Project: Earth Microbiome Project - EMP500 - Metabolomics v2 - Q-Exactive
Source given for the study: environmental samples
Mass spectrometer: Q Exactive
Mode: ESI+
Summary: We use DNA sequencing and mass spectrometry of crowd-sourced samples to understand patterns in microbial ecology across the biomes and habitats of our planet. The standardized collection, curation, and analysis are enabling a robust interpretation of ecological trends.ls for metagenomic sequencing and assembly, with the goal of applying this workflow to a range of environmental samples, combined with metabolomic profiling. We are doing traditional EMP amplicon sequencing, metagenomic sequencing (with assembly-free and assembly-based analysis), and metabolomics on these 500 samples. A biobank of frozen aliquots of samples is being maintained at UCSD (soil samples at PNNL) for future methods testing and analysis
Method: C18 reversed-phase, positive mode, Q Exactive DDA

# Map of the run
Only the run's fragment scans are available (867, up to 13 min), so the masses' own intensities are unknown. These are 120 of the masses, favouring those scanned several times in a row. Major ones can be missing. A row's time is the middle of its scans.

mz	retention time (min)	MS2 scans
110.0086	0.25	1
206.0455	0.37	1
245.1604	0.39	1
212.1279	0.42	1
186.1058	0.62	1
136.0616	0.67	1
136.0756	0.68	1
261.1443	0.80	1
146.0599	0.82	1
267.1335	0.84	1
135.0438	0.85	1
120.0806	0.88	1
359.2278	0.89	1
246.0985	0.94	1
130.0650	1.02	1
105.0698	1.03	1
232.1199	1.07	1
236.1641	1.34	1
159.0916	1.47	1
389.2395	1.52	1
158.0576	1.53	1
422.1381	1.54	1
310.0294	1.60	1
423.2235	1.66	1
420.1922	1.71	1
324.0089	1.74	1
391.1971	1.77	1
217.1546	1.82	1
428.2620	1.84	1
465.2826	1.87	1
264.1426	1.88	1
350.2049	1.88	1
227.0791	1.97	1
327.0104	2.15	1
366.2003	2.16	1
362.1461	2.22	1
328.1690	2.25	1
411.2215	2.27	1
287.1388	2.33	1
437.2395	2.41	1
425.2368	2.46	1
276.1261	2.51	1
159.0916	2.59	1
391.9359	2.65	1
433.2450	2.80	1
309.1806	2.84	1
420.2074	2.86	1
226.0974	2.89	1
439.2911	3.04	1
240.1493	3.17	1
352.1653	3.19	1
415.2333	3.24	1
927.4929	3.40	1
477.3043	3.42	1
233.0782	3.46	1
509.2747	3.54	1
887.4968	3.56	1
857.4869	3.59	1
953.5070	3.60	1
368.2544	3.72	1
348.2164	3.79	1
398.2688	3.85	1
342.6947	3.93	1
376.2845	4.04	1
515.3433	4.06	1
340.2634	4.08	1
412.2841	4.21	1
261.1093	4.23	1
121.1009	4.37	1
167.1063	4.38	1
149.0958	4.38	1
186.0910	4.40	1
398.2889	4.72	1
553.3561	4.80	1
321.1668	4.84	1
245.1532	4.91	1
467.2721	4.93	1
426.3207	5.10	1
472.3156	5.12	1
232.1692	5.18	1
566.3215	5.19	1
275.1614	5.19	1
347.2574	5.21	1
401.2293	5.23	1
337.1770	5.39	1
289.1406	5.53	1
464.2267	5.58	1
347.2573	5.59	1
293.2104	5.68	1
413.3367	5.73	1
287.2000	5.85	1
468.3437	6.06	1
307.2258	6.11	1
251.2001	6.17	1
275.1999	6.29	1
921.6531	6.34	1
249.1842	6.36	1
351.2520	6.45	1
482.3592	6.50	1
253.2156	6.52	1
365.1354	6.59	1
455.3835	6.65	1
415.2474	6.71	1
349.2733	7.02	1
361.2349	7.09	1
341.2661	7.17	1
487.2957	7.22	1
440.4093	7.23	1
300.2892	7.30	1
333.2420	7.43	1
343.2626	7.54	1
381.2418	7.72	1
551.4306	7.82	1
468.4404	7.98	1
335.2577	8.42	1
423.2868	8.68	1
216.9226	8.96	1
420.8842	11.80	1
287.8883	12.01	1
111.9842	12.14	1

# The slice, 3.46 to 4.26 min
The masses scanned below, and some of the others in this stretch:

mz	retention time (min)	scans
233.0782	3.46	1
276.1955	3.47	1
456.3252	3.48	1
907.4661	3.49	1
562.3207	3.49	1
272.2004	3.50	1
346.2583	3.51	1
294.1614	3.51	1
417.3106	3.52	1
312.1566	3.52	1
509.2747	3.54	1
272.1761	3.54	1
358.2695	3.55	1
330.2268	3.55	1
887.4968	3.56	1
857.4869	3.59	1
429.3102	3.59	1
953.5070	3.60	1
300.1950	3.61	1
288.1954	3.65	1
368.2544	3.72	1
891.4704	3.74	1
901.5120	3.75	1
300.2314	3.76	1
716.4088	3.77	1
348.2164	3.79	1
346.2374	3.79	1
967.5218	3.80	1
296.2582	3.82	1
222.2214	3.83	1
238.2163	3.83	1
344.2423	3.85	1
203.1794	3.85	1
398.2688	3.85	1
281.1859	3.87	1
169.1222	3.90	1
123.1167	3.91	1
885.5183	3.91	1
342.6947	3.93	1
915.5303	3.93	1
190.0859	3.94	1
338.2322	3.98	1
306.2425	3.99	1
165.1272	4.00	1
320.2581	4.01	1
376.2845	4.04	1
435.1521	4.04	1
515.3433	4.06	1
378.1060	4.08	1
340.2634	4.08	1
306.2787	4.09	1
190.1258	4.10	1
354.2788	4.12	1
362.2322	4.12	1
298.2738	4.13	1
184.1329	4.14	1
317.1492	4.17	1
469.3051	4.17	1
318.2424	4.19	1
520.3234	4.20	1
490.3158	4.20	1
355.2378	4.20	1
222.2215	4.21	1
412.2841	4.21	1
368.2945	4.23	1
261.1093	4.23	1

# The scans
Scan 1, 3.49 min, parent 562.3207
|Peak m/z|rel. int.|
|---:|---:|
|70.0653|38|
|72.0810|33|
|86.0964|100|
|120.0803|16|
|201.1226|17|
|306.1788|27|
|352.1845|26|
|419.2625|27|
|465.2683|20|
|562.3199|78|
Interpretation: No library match. No confident formula. Small ions: 120.0803 C8H10N+, 86.0964 C5H12N+, 72.0810 C4H10N+, 70.0653 C4H8N+. Often a marker: 120.0803 (phenylalanine immonium), 86.0964 (leucine or isoleucine immonium), 70.0653 (proline immonium); isomers are possible.

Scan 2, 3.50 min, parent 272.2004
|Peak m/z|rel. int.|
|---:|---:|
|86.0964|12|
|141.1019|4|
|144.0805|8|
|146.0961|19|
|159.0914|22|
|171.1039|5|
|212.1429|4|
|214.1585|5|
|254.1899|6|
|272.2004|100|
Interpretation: Ion C18H26NO+, likely [M+H]+ of C18H25NO; structure open. (p = 0.80).
Fragment ions:
86.0964: C5H12N+
144.0805: C10H10N+
146.0961: C10H12N+
171.1039: C12H13N+•
212.1429: C15H18N+ (loss of C3H8O)
214.1585: C15H20N+ (loss of C3H6O)
254.1899: C18H24N+ (loss of H2O)
272.2004: C18H26NO+ precursor

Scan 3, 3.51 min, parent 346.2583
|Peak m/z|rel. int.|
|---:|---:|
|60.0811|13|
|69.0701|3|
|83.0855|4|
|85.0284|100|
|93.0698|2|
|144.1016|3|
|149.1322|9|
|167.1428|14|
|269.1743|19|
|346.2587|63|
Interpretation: Fragments are those of a acylcarnitine. Mass fits CAR 11:0;O, C18H35NO5, as [M+H]+. Only the carbons, unsaturation and extra oxygens of the chain are known.
Fragment ions:
60.0811: C3H10N+
85.0284: C4H5O2+
149.1322: C11H17+
167.1428: C11H19O+
269.1743: C15H25O4+
346.2587: C18H36NO5+ precursor

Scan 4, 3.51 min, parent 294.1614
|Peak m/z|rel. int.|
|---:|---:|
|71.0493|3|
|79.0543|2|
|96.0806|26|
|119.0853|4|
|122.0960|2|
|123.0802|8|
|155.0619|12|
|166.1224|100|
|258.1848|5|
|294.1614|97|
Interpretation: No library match. Ranked ion formulas (unconfirmed): C17H25ClNO+, score 0.47; C16H25NO2P+, score 0.35. Small ions: 166.1224 C10H16NO+, 123.0802 C8H11O+, 96.0806 C6H10N+.

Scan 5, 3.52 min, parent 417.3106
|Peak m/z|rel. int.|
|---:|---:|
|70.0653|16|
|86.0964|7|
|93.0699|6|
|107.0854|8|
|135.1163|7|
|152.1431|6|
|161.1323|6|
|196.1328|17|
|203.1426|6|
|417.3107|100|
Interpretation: Ion C25H41N2O3+, likely [M+H]+ of C25H40N2O3; structure open. (p = 0.86).
Fragment ions:
70.0653: C4H8N+
86.0964: C5H12N+
93.0699: C7H9+
107.0854: C8H11+
135.1163: C10H15+
152.1431: C10H18N+
161.1323: C12H17+
196.1328: C11H18NO2+
203.1426: C14H19O+
417.3107: C25H41N2O3+ precursor

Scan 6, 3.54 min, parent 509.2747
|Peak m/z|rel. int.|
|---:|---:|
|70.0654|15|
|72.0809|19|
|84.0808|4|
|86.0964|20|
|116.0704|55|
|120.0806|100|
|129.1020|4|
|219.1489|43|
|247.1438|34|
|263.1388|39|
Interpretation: Ion C28H37N4O5+, likely [M+H]+ of C28H36N4O5; structure open. (p = 0.97).
Fragment ions:
70.0654: C4H8N+
72.0809: C4H10N+
86.0964: C5H12N+
116.0704: C5H10NO2+
120.0806: C8H10N+
219.1489: C13H19N2O+
247.1438: C14H19N2O2+
263.1388: C14H19N2O3+
Chance of each structure for C28H36N4O5 [M+H]+:
CC(C)C(NC(=O)C(N)Cc1ccccc1)C(=O)NC(Cc1ccccc1)C(=O)N1CCCC1C(=O)O (in silico) 0.21
other 0.79

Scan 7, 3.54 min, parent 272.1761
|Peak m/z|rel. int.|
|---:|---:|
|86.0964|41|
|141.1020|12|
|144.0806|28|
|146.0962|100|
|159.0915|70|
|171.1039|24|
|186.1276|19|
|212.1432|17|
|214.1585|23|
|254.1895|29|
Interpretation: Formula C16H21N3O ([M+H]+), rings plus double bonds: 8. No structure assigned.
Fragment ions:
86.0964: C5H12N+
141.1020: C7H13N2O+
144.0806: C10H10N+
146.0962: C10H12N+
159.0915: C10H11N2+
171.1039: C12H13N+•
186.1276: C13H16N+ (loss of C3H6N2O)
212.1432: C15H18N+ (loss of CH4N2O)
214.1585: C15H20N+ (loss of CH2N2O)

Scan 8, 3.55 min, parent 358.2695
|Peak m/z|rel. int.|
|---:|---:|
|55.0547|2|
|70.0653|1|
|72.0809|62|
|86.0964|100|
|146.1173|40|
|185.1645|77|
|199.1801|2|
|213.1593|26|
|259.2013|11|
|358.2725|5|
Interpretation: Ion C18H36N3O4+, likely [M+H]+ of C18H35N3O4; structure open. (p = 0.99).
Fragment ions:
72.0809: C4H10N+
86.0964: C5H12N+
146.1173: C7H16NO2+
185.1645: C10H21N2O+
213.1593: C11H21N2O2+
259.2013: C13H27N2O3+ (loss of C5H9NO)
358.2725: C18H36N3O4+ precursor

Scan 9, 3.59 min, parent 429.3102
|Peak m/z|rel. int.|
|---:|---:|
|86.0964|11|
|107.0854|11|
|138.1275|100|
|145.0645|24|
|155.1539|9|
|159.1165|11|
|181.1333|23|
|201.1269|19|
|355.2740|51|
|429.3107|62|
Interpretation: Composition C26H41N2O3+; not identified further. (p = 0.96).
Fragment ions:
86.0964: C5H12N+
107.0854: C8H11+
138.1275: C9H16N+
145.0645: C10H9O+
155.1539: C9H19N2+
159.1165: C12H15+
181.1333: C10H17N2O+
201.1269: C14H17O+
355.2740: C23H35N2O+ (loss of C3H6O2)
429.3107: C26H41N2O3+ precursor

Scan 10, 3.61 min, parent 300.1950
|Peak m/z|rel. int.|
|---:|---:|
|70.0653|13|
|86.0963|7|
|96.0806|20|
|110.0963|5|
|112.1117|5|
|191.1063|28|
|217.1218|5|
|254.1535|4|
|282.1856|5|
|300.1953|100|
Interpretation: Composition C19H26NO2+; not identified further. (p = 0.98).
Fragment ions:
70.0653: C4H8N+
86.0963: C5H12N+
96.0806: C6H10N+
110.0963: C7H12N+
112.1117: C7H14N+
191.1063: C12H15O2+
217.1218: C14H17O2+ (loss of C5H9N)
254.1535: C17H20NO+ (loss of C2H6O)
282.1856: C19H24NO+ (loss of H2O)
300.1953: C19H26NO2+ precursor

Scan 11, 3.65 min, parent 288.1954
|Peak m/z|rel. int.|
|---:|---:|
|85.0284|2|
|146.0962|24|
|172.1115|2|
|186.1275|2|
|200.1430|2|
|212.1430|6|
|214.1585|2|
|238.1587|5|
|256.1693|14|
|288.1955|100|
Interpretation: Composition C18H26NO2+; not identified further. (p = 0.99).
Fragment ions:
85.0284: C4H5O2+
146.0962: C10H12N+
172.1115: C12H14N+
186.1275: C13H16N+
200.1430: C14H18N+ (loss of C4H8O2)
212.1430: C15H18N+ (loss of C3H8O2)
214.1585: C15H20N+ (loss of C3H6O2)
238.1587: C17H20N+
256.1693: C17H22NO+ (loss of CH4O)
288.1955: C18H26NO2+ precursor

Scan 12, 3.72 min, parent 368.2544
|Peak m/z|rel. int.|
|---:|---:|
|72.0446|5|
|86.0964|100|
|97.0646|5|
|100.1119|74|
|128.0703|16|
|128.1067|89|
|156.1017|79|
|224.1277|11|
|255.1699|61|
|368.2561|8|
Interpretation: Level 4: C19H33N3O4 | [M+H]+.
Fragment ions:
72.0446: C3H6NO+
86.0964: C5H12N+
97.0646: C6H9O+
100.1119: C6H14N+
128.0703: C6H10NO2+
128.1067: C7H14NO+
156.1017: C8H14NO2+
224.1277: C12H18NO3+
255.1699: C13H23N2O3+
368.2561: C19H34N3O4+ precursor

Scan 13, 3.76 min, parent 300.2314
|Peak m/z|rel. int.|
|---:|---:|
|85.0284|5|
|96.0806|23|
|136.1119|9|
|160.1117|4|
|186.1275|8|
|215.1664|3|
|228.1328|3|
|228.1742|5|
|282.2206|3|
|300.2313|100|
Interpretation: Composition C20H30NO+; not identified further. (p = 0.98).
Fragment ions:
96.0806: C6H10N+
136.1119: C9H14N+
160.1117: C11H14N+
186.1275: C13H16N+
215.1664: C15H21N+•
228.1742: C16H22N+ (loss of C4H8O)
282.2206: C20H28N+ (loss of H2O)
300.2313: C20H30NO+ precursor

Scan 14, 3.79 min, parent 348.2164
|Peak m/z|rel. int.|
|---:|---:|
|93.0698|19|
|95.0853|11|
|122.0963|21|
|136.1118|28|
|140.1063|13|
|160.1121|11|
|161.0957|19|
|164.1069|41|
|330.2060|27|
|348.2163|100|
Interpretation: Composition C20H30NO4+; not identified further. (p = 1.00).
Fragment ions:
93.0698: C7H9+
95.0853: C7H11+
122.0963: C8H12N+
136.1118: C9H14N+
140.1063: C8H14NO+
160.1121: C11H14N+
161.0957: C11H13O+
164.1069: C10H14NO+
330.2060: C20H28NO3+ (loss of H2O)
348.2163: C20H30NO4+ precursor

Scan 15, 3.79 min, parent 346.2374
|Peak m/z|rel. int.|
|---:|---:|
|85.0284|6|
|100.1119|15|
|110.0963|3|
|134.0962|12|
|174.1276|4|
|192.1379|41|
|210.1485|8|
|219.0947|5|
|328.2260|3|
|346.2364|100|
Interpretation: Composition C21H32NO3+; not identified further. (p = 0.97).
Fragment ions:
85.0284: C4H5O2+
100.1119: C6H14N+
110.0963: C7H12N+
134.0962: C9H12N+
174.1276: C12H16N+
192.1379: C12H18NO+
210.1485: C12H20NO2+
328.2260: C21H30NO2+ (loss of H2O)
346.2364: C21H32NO3+ precursor
Chance of each structure for C21H31NO3 [M+H]+:
C=C1C2CCC3(C1O)C1CC4C5(C)CCC(O)C4(C1N(C)C5)C3C2O 0.15
other 0.85

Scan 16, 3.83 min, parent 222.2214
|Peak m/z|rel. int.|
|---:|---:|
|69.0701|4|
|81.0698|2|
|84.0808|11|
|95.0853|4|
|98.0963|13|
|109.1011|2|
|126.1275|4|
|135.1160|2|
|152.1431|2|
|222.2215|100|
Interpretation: Ion C15H28N+, likely [M+H]+ of C15H27N; structure open. (p = 0.93).
Fragment ions:
69.0701: C5H9+
81.0698: C6H9+
84.0808: C5H10N+
95.0853: C7H11+
98.0963: C6H12N+
109.1011: C8H13+
126.1275: C8H16N+ (loss of C7H12)
135.1160: C10H15+ (loss of C5H13N)
152.1431: C10H18N+ (loss of C5H10)
222.2215: C15H28N+ precursor

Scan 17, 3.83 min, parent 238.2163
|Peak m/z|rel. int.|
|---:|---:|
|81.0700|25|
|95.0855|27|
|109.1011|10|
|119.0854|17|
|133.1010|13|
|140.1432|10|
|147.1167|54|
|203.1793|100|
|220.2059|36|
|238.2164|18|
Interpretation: Composition C15H28NO+; not identified further. (p = 1.00). Likely class: Prenol lipids.
Fragment ions:
81.0700: C6H9+
95.0855: C7H11+
109.1011: C8H13+
119.0854: C9H11+
140.1432: C9H18N+ (loss of C6H10O)
203.1793: C15H23+ (loss of H2O + NH3)
220.2059: C15H26N+ (loss of H2O)
238.2164: C15H28NO+ precursor

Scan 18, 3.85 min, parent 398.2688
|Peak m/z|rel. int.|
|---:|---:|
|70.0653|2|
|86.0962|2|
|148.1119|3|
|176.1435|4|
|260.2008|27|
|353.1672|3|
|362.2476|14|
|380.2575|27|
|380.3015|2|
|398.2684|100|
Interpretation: Composition C25H36NO3+; not identified further. (p = 1.00).
Fragment ions:
70.0653: C4H8N+
86.0962: C5H12N+
148.1119: C10H14N+
176.1435: C12H18N+
260.2008: C17H26NO+
362.2476: C25H32NO+ (loss of 2 H2O)
380.2575: C25H34NO2+ (loss of H2O)
398.2684: C25H36NO3+ precursor

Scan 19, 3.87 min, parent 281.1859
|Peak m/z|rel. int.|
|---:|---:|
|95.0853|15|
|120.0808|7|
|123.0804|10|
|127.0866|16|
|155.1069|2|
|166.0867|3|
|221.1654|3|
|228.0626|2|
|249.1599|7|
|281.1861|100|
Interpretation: Tentative composition C15H25N2O3+. (p = 0.74).
Fragment ions:
95.0853: C7H11+
120.0808: C8H10N+
123.0804: C8H11O+
127.0866: C6H11N2O+
155.1069: C9H15O2+
166.0867: C9H12NO2+
221.1654: C13H21N2O+ (loss of C2H4O2)
249.1599: C14H21N2O2+ (loss of CH4O)
281.1861: C15H25N2O3+ precursor

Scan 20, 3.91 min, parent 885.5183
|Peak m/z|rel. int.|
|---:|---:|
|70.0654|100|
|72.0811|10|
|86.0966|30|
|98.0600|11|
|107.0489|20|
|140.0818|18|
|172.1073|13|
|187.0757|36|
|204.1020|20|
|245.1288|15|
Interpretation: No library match. No confident formula. Small ions: 172.1073 C7H14N3O2+, 140.0818 C6H10N3O+, 107.0489 C7H7O+, 98.0600 C5H8NO+, 86.0966 C5H12N+, 72.0811 C4H10N+, 70.0654 C4H8N+. Often a marker: 86.0966 (leucine or isoleucine immonium), 70.0654 (proline immonium); isomers are possible.

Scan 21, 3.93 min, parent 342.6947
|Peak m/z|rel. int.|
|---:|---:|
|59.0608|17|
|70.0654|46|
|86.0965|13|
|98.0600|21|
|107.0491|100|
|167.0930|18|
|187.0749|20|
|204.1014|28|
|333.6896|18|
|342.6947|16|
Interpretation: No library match. No confident formula. Small ions: 107.0491 C7H7O+, 98.0600 C5H8NO+, 86.0965 C5H12N+, 70.0654 C4H8N+, 59.0608 C2H7N2+. Often a marker: 70.0654 (proline immonium); isomers are possible.

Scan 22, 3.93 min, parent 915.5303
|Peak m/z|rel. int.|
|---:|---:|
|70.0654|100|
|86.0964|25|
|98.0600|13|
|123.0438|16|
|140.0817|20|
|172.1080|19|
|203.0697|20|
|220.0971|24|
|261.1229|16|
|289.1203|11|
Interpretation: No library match. No confident formula. Small ions: 172.1080 C7H14N3O2+, 140.0817 C6H10N3O+, 123.0438 C7H7O2+, 98.0600 C5H8NO+, 86.0964 C5H12N+, 70.0654 C4H8N+. Often a marker: 86.0964 (leucine or isoleucine immonium), 70.0654 (proline immonium); isomers are possible.

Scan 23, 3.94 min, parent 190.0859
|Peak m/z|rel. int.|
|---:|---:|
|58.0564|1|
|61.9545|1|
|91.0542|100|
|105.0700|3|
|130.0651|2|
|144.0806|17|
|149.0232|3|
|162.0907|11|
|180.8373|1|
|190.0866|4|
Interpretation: Composition C11H12NO2+; not identified further. (p = 0.98).
Fragment ions:
91.0542: C7H7+ (loss of C4H5NO2)
144.0806: C10H10N+ (loss of CH2O2)
162.0907: C10H12NO+ (loss of CO)
190.0866: C11H12NO2+ precursor
Chance of each structure:
phenylacetylalanine, CC(NC(=O)Cc1ccccc1)C(=O)O as [M+H-H2O]+ 0.27
2-cyanoethyl 2-phenylacetate, N#CCCOC(=O)Cc1ccccc1 as [M+H]+ 0.03
other 0.70

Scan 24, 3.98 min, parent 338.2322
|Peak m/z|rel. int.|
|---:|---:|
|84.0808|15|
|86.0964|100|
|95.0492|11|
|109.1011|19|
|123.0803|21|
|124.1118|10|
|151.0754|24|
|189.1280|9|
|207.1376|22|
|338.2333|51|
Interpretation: Ion C19H32NO4+, likely [M+H]+ of C19H31NO4; structure open. (p = 0.82).
Fragment ions:
84.0808: C5H10N+
86.0964: C5H12N+
95.0492: C6H7O+
109.1011: C8H13+
123.0803: C8H11O+
124.1118: C8H14N+
151.0754: C9H11O2+
189.1280: C13H17O+
207.1376: C13H19O2+
338.2333: C19H32NO4+ precursor

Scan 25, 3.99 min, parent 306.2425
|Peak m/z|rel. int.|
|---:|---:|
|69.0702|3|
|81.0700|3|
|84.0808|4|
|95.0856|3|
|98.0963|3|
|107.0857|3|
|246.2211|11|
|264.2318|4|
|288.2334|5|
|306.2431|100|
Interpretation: Composition C19H32NO2+; not identified further. (p = 0.98).
Fragment ions:
69.0702: C5H9+
81.0700: C6H9+
84.0808: C5H10N+
95.0856: C7H11+
98.0963: C6H12N+
107.0857: C8H11+
246.2211: C17H28N+ (loss of C2H4O2)
264.2318: C17H30NO+ (loss of C2H2O)
306.2431: C19H32NO2+ precursor

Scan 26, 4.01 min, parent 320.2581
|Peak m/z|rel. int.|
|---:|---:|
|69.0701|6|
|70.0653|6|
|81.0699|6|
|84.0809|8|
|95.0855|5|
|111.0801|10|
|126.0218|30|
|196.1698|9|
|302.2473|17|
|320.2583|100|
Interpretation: Composition C20H34NO2+; not identified further. (p = 0.96).
Fragment ions:
69.0701: C5H9+
70.0653: C4H8N+
81.0699: C6H9+
84.0809: C5H10N+
95.0855: C7H11+
111.0801: C7H11O+
196.1698: C12H22NO+
302.2473: C20H32NO+ (loss of H2O)
320.2583: C20H34NO2+ precursor

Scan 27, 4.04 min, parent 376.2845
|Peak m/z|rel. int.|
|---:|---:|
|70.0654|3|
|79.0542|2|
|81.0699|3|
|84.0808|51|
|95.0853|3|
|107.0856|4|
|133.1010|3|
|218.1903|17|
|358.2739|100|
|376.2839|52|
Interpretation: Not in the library, but it fragments like Peiminine (CC1CCC2N(C1)CC1C3CC4C(CC(=O)C5CC(O)CCC54C)C3CCC1C2(C)O) offset by -54.0470 = -C4H6. Ion C23H38NO3+, neutral C23H37NO3. The formula is firmer than the structure.
Fragment ions:
70.0654: C4H8N+
79.0542: C6H7+
81.0699: C6H9+
84.0808: C5H10N+
95.0853: C7H11+
358.2739: C23H36NO2+ (loss of H2O)
376.2839: C23H38NO3+ precursor

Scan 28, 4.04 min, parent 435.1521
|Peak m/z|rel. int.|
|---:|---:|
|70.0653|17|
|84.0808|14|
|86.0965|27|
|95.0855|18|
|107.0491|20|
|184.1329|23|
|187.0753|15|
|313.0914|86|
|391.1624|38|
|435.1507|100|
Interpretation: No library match. Ranked ion formulas (unconfirmed): C17H28N2O9P+, score 0.10. Precursor loses CO2 to 391.1624. Small ions: 107.0491 C7H7O+, 95.0855 C7H11+, 86.0965 C5H12N+, 84.0808 C5H10N+, 70.0653 C4H8N+. Often a marker: 86.0965 (leucine or isoleucine immonium), 84.0808 (lysine or pipecolate immonium), 70.0653 (proline immonium); isomers are possible.

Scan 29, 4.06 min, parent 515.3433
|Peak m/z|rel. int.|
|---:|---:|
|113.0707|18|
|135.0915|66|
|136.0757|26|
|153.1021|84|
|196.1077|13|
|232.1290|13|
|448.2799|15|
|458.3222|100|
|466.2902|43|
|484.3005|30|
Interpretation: Ion C25H47N4O7+, likely [M+H]+ of C25H46N4O7; structure open. (p = 0.76).
Fragment ions:
113.0707: C5H9N2O+
135.0915: C8H11N2+
136.0757: C8H10NO+
153.1021: C8H13N2O+
196.1077: C9H14N3O2+
232.1290: C9H18N3O4+
448.2799: C24H38N3O5+
458.3222: C23H44N3O6+ (loss of C2H3NO)
466.2902: C24H40N3O6+
484.3005: C24H42N3O7+ (loss of CH5N)

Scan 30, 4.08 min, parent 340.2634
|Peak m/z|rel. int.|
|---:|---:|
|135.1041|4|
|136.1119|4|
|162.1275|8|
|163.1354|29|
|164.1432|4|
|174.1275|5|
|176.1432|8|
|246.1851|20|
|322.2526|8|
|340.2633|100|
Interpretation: Ion C23H34NO+, likely [M+H]+ of C23H33NO; structure open. (p = 0.78).
Fragment ions:
135.1041: C9H13N+•
136.1119: C9H14N+
162.1275: C11H16N+
163.1354: C11H17N+•
164.1432: C11H18N+
174.1275: C12H16N+
176.1432: C12H18N+
246.1851: C16H24NO+ (loss of C7H10)
322.2526: C23H32N+ (loss of H2O)
340.2633: C23H34NO+ precursor

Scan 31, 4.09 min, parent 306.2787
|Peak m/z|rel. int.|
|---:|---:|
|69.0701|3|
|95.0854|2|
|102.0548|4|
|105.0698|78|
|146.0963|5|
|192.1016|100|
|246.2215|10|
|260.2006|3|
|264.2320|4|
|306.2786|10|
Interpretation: Tentative composition C20H36NO+.

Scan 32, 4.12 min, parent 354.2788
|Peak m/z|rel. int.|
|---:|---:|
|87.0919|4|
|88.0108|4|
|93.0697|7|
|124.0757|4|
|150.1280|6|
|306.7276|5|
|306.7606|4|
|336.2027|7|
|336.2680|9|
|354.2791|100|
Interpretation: Tentative composition C24H36NO+.

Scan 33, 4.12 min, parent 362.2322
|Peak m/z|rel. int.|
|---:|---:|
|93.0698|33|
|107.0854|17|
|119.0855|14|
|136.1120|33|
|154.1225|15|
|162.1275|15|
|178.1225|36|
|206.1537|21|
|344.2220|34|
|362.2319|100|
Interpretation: Ion C21H32NO4+, likely [M+H]+ of C21H31NO4; structure open. (p = 0.83).
Fragment ions:
93.0698: C7H9+
107.0854: C8H11+
119.0855: C9H11+
136.1120: C9H14N+
154.1225: C9H16NO+
162.1275: C11H16N+
178.1225: C11H16NO+
206.1537: C13H20NO+
344.2220: C21H30NO3+ (loss of H2O)
362.2319: C21H32NO4+ precursor

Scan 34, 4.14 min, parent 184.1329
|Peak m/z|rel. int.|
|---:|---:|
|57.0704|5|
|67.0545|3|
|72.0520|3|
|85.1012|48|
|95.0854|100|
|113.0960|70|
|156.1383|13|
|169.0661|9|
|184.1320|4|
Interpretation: Composition C10H18NO2+; not identified further. (p = 1.00). Likely class: Carboxylic acids and derivatives.
Fragment ions:
57.0704: C4H9+
85.1012: C6H13+ (loss of C4H5NO2)
95.0854: C7H11+ (loss of C3H7NO2)
113.0960: C7H13O+ (loss of C3H5NO)
156.1383: C9H18NO+ (loss of CO)
184.1320: C10H18NO2+ precursor

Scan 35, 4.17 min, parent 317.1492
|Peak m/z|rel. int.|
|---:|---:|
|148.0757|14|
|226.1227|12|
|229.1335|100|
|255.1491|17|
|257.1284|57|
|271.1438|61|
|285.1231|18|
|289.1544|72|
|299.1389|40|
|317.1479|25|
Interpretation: Ion C17H21N2O4+, likely [M+H]+ of C17H20N2O4; structure open. (p = 0.83). Likely class: Tetrapyrroles and derivatives.
Fragment ions:
148.0757: C9H10NO+
226.1227: C15H16NO+ (loss of C2H5NO3)
229.1335: C14H17N2O+ (loss of C3H4O3)
255.1491: C16H19N2O+ (loss of CH2O3)
257.1284: C15H17N2O2+ (loss of C2H4O2)
271.1438: C16H19N2O2+ (loss of CH2O2)
285.1231: C16H17N2O3+ (loss of CH4O)
289.1544: C16H21N2O3+ (loss of CO)
299.1389: C17H19N2O3+ (loss of H2O)
317.1479: C17H21N2O4+ precursor
Chance of each structure for C17H20N2O4 [M+H]+:
CCC1=C(C)C(=O)NC1=Cc1[nH]c(C=O)c(CCC(=O)O)c1C (in silico) 0.11
CCC1=C(C)C(=Cc2[nH]c(C=O)c(CCC(=O)O)c2C)NC1=O (in silico) 0.05
other 0.84

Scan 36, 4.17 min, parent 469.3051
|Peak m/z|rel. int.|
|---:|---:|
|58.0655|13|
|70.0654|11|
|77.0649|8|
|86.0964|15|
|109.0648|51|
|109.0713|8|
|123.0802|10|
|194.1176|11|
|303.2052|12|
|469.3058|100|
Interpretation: Tentative composition C28H41N2O4+. (p = 0.65).
Fragment ions:
58.0655: C3H8N+
70.0654: C4H8N+
86.0964: C5H12N+
109.0648: C7H9O+
123.0802: C8H11O+
194.1176: C11H16NO2+
303.2052: C18H27N2O2+
469.3058: C28H41N2O4+ precursor

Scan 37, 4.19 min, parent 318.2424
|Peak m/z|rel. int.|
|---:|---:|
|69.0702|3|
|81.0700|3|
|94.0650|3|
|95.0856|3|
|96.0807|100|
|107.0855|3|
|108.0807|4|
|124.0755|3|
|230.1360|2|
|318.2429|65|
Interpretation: Composition C20H32NO2+; not identified further. (p = 0.98).
Fragment ions:
96.0807: C6H10N+
318.2429: C20H32NO2+ precursor

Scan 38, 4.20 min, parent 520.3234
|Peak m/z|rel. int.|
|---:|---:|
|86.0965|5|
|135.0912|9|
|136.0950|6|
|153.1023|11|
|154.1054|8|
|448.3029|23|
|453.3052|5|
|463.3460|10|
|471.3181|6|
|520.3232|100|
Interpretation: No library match. No confident formula. Small ions: 153.1023 C8H13N2O+, 135.0912 C8H11N2+, 86.0965 C5H12N+. Often a marker: 86.0965 (leucine or isoleucine immonium); isomers are possible.

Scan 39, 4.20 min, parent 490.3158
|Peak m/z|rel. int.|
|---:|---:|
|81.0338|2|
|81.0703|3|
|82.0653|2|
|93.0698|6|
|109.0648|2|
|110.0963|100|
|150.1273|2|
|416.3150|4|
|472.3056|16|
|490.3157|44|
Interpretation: Composition C28H44NO6+; not identified further. (p = 1.00).
Fragment ions:
93.0698: C7H9+
110.0963: C7H12N+
416.3150: C26H42NO3+ (loss of C2H2O3)
472.3056: C28H42NO5+ (loss of H2O)
490.3157: C28H44NO6+ precursor

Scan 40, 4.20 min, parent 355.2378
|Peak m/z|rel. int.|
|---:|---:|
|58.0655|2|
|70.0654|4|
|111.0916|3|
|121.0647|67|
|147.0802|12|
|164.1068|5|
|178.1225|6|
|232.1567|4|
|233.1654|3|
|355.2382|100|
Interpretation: Ion C22H31N2O2+, likely [M+H]+ of C22H30N2O2; structure open. (p = 0.96).
Fragment ions:
70.0654: C4H8N+
111.0916: C6H11N2+
121.0647: C8H9O+
147.0802: C10H11O+
164.1068: C10H14NO+
178.1225: C11H16NO+
355.2382: C22H31N2O2+ precursor

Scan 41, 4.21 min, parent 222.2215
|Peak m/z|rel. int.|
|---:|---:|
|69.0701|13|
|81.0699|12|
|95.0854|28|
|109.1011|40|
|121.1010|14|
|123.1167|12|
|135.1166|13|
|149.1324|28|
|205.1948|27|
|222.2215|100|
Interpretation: Ion C15H28N+, likely [M+H]+ of C15H27N; structure open. (p = 0.85).
Fragment ions:
69.0701: C5H9+
81.0699: C6H9+
95.0854: C7H11+
109.1011: C8H13+
121.1010: C9H13+
123.1167: C9H15+ (loss of C6H13N)
135.1166: C10H15+ (loss of C5H13N)
149.1324: C11H17+ (loss of C4H11N)
205.1948: C15H25+ (loss of NH3)
222.2215: C15H28N+ precursor

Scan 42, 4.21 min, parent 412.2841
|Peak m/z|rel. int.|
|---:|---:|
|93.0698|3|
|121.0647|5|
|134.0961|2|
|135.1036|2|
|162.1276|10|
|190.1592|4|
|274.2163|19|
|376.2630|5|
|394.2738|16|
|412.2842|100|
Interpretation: Composition C26H38NO3+; not identified further. (p = 0.99).
Fragment ions:
93.0698: C7H9+
121.0647: C8H9O+
134.0961: C9H12N+
135.1036: C9H13N+•
162.1276: C11H16N+
190.1592: C13H20N+
274.2163: C18H28NO+
376.2630: C26H34NO+ (loss of 2 H2O)
394.2738: C26H36NO2+ (loss of H2O)
412.2842: C26H38NO3+ precursor

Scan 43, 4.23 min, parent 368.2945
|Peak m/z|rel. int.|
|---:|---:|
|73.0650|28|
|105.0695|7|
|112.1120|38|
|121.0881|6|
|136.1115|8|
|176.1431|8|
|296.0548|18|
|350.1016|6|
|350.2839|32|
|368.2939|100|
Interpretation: Tentative composition C25H38NO+. (p = 0.69).
Fragment ions:
73.0650: C4H9O+
105.0695: C8H9+
112.1120: C7H14N+
121.0881: C8H11N+•
136.1115: C9H14N+
176.1431: C12H18N+
350.2839: C25H36N+ (loss of H2O)
368.2939: C25H38NO+ precursor

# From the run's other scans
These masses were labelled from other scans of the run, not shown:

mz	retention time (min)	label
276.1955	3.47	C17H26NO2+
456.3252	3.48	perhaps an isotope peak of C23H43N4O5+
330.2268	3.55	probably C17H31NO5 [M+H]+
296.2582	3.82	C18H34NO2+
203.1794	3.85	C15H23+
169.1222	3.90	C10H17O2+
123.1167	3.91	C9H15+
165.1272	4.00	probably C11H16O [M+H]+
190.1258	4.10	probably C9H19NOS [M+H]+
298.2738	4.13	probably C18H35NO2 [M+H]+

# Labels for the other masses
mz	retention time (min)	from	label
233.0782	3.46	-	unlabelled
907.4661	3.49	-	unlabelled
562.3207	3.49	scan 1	unlabelled
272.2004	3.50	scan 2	probably C18H25NO [M+H]+
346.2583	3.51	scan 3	CAR 11:0;O, C18H35NO5 [M+H]+
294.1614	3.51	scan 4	unlabelled
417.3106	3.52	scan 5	probably C25H40N2O3 [M+H]+
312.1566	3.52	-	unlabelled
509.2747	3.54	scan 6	probably C28H36N4O5 [M+H]+
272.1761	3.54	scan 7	probably C16H21N3O [M+H]+
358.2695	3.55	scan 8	probably C18H35N3O4 [M+H]+
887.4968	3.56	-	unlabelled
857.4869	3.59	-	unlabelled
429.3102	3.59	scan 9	C26H41N2O3+
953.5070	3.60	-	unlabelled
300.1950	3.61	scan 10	C19H26NO2+
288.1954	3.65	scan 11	C18H26NO2+
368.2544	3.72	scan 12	probably C19H33N3O4 [M+H]+
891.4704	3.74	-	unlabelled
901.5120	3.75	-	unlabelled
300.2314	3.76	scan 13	C20H30NO+
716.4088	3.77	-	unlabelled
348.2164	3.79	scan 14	C20H30NO4+
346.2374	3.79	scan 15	C21H32NO3+
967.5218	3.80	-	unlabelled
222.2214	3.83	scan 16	probably C15H27N [M+H]+
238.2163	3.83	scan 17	C15H28NO+
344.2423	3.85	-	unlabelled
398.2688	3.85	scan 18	C25H36NO3+
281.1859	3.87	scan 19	tentatively C15H25N2O3+
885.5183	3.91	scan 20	unlabelled
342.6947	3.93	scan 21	unlabelled
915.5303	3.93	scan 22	unlabelled
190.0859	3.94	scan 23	C11H12NO2+
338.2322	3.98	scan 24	probably C19H31NO4 [M+H]+
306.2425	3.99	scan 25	C19H32NO2+
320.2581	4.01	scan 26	C20H34NO2+
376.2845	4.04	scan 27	C23H38NO3+
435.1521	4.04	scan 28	unlabelled
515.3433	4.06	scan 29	probably C25H46N4O7 [M+H]+
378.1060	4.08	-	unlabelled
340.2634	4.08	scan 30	probably C23H33NO [M+H]+
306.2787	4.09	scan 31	tentatively C20H36NO+
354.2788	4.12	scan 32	tentatively C24H36NO+
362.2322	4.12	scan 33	probably C21H31NO4 [M+H]+
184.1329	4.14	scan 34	C10H18NO2+
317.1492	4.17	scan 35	probably C17H20N2O4 [M+H]+
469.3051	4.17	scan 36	tentatively C28H41N2O4+
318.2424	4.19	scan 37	C20H32NO2+
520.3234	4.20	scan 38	unlabelled
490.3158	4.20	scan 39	C28H44NO6+
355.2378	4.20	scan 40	probably C22H30N2O2 [M+H]+
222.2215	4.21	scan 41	probably C15H27N [M+H]+
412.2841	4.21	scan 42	C26H38NO3+
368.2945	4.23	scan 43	tentatively C25H38NO+
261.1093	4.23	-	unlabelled